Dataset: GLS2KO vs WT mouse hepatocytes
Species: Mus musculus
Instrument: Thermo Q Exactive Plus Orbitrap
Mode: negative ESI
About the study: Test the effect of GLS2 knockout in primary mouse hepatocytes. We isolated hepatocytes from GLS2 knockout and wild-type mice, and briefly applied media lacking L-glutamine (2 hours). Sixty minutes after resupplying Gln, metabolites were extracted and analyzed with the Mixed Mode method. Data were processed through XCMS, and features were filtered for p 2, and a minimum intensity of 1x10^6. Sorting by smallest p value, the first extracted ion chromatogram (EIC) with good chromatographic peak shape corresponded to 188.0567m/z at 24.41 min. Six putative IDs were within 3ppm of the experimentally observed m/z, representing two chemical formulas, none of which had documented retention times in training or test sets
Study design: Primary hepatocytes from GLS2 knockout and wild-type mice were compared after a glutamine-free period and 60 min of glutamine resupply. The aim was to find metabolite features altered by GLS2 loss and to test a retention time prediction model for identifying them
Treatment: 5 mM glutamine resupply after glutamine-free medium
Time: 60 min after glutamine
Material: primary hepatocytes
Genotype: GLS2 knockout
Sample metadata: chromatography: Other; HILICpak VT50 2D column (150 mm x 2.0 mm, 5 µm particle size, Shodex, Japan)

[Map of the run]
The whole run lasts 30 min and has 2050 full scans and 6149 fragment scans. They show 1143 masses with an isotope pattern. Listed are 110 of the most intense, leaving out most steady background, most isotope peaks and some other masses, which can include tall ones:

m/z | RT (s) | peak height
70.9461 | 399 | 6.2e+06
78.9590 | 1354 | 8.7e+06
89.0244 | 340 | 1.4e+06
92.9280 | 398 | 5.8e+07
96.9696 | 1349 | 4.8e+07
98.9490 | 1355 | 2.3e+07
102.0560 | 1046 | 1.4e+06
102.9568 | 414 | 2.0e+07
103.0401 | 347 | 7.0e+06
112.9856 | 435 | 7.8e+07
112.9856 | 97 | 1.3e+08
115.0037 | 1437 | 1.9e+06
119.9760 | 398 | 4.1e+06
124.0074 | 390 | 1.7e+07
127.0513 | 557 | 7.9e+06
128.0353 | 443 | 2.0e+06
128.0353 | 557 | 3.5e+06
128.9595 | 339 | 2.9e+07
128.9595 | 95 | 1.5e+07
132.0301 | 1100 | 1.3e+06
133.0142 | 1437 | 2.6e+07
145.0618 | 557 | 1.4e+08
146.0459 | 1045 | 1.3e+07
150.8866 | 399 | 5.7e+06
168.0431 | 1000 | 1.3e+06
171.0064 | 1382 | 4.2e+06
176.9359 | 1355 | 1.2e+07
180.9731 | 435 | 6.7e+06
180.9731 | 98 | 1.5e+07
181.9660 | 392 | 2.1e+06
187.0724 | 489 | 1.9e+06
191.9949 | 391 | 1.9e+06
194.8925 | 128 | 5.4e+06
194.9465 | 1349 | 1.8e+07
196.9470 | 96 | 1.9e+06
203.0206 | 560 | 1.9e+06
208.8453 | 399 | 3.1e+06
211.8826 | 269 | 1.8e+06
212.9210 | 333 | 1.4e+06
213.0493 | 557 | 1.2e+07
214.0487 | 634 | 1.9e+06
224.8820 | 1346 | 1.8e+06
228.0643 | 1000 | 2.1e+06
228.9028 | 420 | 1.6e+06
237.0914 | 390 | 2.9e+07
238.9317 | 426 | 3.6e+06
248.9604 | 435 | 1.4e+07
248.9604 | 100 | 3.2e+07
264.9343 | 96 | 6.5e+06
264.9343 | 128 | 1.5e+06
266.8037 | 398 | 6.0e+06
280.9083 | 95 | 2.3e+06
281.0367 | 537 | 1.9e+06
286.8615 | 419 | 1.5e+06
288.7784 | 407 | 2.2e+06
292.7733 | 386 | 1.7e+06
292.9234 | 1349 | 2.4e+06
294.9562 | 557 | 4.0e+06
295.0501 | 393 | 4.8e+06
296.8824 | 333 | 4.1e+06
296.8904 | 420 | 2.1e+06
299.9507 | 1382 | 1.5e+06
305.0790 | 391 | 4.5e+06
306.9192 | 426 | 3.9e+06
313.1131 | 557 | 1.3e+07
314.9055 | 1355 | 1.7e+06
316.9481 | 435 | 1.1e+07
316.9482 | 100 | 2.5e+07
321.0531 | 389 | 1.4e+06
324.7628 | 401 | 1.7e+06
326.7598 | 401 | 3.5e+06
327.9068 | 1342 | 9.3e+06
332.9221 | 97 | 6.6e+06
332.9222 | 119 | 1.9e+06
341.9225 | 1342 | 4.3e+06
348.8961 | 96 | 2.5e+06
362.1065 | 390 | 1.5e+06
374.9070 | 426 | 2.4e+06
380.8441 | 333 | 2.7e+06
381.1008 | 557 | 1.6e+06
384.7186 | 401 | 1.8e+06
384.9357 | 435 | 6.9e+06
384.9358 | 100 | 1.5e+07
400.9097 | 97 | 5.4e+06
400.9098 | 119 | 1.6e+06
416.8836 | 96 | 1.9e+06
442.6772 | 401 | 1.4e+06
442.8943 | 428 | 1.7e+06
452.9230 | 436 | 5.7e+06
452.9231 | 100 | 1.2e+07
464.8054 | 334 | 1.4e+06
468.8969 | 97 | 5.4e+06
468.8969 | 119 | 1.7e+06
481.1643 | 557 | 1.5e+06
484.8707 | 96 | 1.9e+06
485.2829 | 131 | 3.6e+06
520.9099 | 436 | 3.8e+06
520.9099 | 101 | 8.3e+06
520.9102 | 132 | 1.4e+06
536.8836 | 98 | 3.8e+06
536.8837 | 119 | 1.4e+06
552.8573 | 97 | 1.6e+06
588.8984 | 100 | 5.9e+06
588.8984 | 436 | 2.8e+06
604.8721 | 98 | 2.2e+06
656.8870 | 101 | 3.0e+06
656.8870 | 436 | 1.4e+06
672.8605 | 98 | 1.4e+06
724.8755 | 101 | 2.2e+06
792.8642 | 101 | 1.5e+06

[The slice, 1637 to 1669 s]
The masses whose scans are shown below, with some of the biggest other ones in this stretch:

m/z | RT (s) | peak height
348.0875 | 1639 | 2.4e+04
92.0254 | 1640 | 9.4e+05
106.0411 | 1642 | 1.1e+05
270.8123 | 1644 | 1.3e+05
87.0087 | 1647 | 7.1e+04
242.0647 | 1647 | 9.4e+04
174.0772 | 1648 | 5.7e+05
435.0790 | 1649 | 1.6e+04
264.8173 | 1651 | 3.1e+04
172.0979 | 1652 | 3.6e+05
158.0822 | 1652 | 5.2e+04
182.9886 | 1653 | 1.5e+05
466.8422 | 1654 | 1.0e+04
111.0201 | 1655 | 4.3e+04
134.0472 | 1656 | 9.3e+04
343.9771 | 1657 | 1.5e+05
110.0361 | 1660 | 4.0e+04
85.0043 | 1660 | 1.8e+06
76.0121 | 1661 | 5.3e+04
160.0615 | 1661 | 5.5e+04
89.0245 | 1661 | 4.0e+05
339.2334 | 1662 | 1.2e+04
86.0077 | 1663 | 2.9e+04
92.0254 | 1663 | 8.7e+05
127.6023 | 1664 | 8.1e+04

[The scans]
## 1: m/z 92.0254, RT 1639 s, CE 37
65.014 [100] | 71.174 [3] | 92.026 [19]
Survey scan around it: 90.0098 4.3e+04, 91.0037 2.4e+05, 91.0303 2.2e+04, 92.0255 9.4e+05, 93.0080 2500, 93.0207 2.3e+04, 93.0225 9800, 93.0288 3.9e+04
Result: Tentative composition C4H2N3-. A better scan would help confirm this.
Assigned peaks: 92.026 C4H2N3- (precursor); 65.014 C3HN2- loss of HCN

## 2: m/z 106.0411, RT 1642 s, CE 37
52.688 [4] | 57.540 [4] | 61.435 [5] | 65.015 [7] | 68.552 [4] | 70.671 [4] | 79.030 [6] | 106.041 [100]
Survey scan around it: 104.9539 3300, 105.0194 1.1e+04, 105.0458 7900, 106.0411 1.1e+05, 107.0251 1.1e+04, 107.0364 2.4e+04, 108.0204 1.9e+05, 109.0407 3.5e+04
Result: Likely formula C5H5N3 ([M-H]-, ion C5H4N3-).

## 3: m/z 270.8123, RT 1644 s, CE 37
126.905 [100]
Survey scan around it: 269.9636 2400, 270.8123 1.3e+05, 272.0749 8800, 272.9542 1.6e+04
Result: Reads as inorganic or metal-containing ion.

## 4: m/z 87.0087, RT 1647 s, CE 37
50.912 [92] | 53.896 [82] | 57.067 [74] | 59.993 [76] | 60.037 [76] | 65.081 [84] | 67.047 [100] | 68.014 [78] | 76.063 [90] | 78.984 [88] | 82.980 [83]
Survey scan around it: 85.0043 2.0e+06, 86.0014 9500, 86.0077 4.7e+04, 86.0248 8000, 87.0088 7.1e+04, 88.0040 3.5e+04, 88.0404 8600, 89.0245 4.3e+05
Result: Tentative composition C3H3O3-. Much of the strong signal is not assigned to this ion.

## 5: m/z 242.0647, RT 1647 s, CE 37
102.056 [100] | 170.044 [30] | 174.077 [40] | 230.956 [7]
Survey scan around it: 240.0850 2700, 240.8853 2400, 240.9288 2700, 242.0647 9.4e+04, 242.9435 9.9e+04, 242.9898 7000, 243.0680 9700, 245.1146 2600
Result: Likely formula C7H13NO4 ([M-H+HCOONa]-, ion C8H13NNaO6-). Likely class: Carboxylic acids and derivatives. This ion alone may not settle the call.
Assigned peaks: 174.077 C7H12NO4- loss of CHNaO2; 170.044 C5H9NNaO4- loss of C3H4O2; 102.056 C4H8NO2-

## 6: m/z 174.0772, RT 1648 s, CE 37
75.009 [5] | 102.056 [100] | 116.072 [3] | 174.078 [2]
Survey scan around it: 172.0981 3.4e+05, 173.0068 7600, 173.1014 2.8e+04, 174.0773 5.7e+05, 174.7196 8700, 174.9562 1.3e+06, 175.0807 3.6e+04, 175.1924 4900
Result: Likely formula C7H13NO4 ([M-H]-, ion C7H12NO4-). Likely class: Carboxylic acids and derivatives.
Assigned peaks: 174.078 C7H12NO4- (precursor); 102.056 C4H8NO2- loss of C3H4O2; 75.009 C2H3O3- loss of C5H9NO

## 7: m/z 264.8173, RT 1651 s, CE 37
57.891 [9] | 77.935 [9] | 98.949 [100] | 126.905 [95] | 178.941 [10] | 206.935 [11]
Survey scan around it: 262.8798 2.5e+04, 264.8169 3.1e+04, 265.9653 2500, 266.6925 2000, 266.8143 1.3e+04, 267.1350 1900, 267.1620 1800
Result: Reads as inorganic or metal-containing ion.

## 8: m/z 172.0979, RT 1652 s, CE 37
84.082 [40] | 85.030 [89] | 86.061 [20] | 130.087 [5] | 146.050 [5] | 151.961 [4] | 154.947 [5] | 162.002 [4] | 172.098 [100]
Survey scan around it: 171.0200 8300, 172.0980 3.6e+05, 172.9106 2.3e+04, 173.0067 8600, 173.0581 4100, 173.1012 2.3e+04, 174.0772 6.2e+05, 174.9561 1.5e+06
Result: The ion is C8H14NO3-.
Assigned peaks: 172.098 C8H14NO3- (precursor); 130.087 C6H12NO2- loss of C2H2O; 86.061 C4H8NO- loss of C4H6O2; 85.030 C4H5O2- loss of C4H9NO; 84.082 C5H10N- loss of C3H4O3

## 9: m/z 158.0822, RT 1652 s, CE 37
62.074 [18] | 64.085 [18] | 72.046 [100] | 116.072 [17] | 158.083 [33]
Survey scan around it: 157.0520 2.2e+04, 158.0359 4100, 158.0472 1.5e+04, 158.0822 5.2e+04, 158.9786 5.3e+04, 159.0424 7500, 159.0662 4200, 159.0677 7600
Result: Likely formula C7H13NO3 ([M-H]-, ion C7H12NO3-).
Ranked candidates for C7H13NO3 [M-H]-: 3-[acetyl(methyl)amino]-2-methylpropanoic acid, CC(=O)N(C)CC(C)C(=O)O 0.07; CC(=O)NCC(=O)C(C)(C)O (in silico) 0.03; none of these 0.90
Assigned peaks: 158.083 C7H12NO3- (precursor); 116.072 C5H10NO2- loss of C2H2O; 72.046 C3H6NO- loss of C4H6O2

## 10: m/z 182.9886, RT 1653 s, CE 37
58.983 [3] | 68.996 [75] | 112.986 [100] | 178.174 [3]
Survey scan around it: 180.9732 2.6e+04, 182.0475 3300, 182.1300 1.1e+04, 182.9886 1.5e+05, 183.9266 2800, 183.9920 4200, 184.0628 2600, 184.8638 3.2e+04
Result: The ion is C3HF6O2-.
Assigned peaks: 112.986 C2F3O2- loss of CHF3; 68.996 CF3-

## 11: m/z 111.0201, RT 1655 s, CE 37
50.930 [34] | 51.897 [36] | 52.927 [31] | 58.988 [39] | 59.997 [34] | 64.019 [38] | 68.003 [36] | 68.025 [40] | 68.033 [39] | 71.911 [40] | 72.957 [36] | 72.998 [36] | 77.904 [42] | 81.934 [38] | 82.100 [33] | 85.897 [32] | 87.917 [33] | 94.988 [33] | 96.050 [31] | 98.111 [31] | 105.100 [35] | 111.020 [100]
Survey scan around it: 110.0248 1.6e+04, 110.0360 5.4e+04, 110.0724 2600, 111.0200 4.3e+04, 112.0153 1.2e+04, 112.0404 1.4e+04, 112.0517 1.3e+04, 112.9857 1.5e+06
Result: Tentative composition C4H3N2O2-. Much of the strong signal is not assigned to this ion.

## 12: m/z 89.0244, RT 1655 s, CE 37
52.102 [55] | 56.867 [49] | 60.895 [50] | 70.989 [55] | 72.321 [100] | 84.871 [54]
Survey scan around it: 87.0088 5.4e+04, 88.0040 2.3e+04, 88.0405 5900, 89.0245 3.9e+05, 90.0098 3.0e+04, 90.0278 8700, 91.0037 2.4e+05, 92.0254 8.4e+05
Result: The ion is C3H5O3-. Much of the strong signal is not assigned to this ion.

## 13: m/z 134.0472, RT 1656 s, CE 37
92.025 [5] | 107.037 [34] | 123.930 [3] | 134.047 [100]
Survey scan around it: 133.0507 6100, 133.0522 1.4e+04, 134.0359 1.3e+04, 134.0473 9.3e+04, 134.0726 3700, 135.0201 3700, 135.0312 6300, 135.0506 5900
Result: The ion is C5H4N5-.
Assigned peaks: 134.047 C5H4N5- (precursor); 107.037 C4H3N4- loss of HCN; 92.025 C4H2N3- loss of CH2N2

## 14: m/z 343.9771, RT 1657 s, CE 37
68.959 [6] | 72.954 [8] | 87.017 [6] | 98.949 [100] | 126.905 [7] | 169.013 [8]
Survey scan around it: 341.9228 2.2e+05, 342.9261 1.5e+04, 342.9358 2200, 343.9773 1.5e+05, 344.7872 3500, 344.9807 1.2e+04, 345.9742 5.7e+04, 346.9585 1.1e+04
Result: Formula candidates: C13H5ClF2NO6- 0.13.

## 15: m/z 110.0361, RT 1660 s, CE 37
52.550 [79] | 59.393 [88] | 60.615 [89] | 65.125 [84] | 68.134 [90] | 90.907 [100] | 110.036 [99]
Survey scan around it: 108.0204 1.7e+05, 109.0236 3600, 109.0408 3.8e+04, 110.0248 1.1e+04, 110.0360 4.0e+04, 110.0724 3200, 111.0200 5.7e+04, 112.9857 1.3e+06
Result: The ion is C4H4N3O-. This ion alone may not settle the call. Much of the strong signal is not assigned to this ion.

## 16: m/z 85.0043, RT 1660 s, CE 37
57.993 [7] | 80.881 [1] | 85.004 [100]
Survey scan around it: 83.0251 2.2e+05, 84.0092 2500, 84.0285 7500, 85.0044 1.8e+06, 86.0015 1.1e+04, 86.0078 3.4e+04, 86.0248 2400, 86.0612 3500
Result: Likely formula C2H2N2O2 ([M-H]-, ion C2HN2O2-).
Assigned peaks: 85.004 C2HN2O2- (precursor); 57.993 CNO2- loss of HCN

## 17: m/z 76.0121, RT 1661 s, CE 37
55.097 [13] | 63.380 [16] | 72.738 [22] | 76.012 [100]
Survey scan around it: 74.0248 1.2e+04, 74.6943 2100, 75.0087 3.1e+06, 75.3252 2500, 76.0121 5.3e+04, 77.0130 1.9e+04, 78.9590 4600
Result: The ion is C2H3O3-. The selected precursor is its M+1 isotope peak.

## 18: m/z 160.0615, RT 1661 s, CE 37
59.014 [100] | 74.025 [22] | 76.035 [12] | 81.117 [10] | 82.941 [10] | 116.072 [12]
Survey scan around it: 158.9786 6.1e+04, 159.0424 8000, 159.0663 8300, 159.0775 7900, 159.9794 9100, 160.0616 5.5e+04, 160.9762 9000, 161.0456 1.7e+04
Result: The ion is C6H10NO4-.
Assigned peaks: 116.072 C5H10NO2- loss of CO2; 74.025 C2H4NO2- loss of C4H6O2; 59.014 C2H3O2-

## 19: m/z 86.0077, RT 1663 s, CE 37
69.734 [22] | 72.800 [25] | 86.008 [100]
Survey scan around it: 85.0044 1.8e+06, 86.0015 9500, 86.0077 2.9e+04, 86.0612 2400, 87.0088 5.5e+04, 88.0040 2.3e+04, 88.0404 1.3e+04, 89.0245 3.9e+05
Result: The ion is C2HN2O2-. The selected precursor is its M+1 isotope peak.

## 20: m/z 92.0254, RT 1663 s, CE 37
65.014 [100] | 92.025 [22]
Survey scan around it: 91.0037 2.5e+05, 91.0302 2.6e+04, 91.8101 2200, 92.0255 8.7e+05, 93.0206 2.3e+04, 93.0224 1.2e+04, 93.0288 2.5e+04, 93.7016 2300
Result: Likely formula C4H3N3 ([M-H]-, ion C4H2N3-). Likely class: Organonitrogen compounds.
Ranked candidates for C4H3N3 [M-H]-: 2-(aminomethylidene)propanedinitrile, N#CC(C#N)=CN 0.29; 2-aminobut-2-enedinitrile, N#CC=C(N)C#N 0.05; 1H-pyrazole-4-carbonitrile, N#Cc1cn[nH]c1 0.04; none of these 0.62
Assigned peaks: 92.025 C4H2N3- (precursor); 65.014 C3HN2- loss of HCN

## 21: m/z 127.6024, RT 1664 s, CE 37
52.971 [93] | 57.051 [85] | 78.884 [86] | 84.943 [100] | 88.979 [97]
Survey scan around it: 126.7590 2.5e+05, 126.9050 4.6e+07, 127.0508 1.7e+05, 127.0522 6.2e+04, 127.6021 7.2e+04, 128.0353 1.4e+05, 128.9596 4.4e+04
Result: Reads as inorganic or metal-containing ion. The spectrum may be mixed.

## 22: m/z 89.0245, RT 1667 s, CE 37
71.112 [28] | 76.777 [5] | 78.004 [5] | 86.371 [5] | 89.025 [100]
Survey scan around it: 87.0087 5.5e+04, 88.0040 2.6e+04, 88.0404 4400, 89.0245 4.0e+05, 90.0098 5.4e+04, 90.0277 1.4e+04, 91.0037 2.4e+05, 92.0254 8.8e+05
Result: Tentative composition C3H5O3-. A better scan would help confirm this.

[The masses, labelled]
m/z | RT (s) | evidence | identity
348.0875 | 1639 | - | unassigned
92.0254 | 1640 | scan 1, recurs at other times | tentatively C4H2N3- (perhaps background, or a peak's tail)
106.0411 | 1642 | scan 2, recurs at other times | probably C5H5N3 [M-H]- (perhaps background, or a peak's tail)
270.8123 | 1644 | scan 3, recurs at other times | probably an inorganic or metal-containing ion (perhaps background, or a peak's tail)
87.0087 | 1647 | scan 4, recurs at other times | tentatively C3H3O3- (the spectrum may be mixed) (perhaps background, or a peak's tail)
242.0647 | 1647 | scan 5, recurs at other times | probably C7H13NO4 [M-H+HCOONa]- (perhaps background, or a peak's tail)
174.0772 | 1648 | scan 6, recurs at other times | probably C7H13NO4 [M-H]- (perhaps background, or a peak's tail)
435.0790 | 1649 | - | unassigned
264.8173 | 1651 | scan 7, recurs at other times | probably an inorganic or metal-containing ion (perhaps background, or a peak's tail)
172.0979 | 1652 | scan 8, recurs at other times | C8H14NO3- (perhaps background, or a peak's tail)
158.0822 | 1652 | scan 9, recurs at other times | probably C7H13NO3 [M-H]- (perhaps background, or a peak's tail)
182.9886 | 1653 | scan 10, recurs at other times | C3HF6O2- (perhaps background, or a peak's tail)
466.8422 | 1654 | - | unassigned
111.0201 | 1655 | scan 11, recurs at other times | tentatively C4H3N2O2- (the spectrum may be mixed) (perhaps background, or a peak's tail)
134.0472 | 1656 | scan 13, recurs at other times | C5H4N5- (perhaps background, or a peak's tail)
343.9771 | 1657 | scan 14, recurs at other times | unassigned (perhaps background, or a peak's tail)
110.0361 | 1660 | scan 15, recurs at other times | probably C4H4N3O- (the spectrum may be mixed) (perhaps background, or a peak's tail)
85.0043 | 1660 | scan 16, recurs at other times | probably C2H2N2O2 [M-H]- (perhaps background, or a peak's tail)
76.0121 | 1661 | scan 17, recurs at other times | perhaps an isotope peak of C2H3O3- (perhaps background, or a peak's tail)
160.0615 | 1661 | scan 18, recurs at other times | C6H10NO4- (perhaps background, or a peak's tail)
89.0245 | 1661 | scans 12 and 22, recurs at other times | probably C3H5O3- (the spectrum may be mixed) (perhaps background, or a peak's tail)
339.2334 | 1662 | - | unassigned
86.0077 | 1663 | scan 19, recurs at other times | perhaps an isotope peak of C2HN2O2- (perhaps background, or a peak's tail)
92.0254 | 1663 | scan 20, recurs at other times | probably C4H3N3 [M-H]- (perhaps background, or a peak's tail)
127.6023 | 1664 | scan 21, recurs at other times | probably an inorganic or metal-containing ion (perhaps background, or a peak's tail)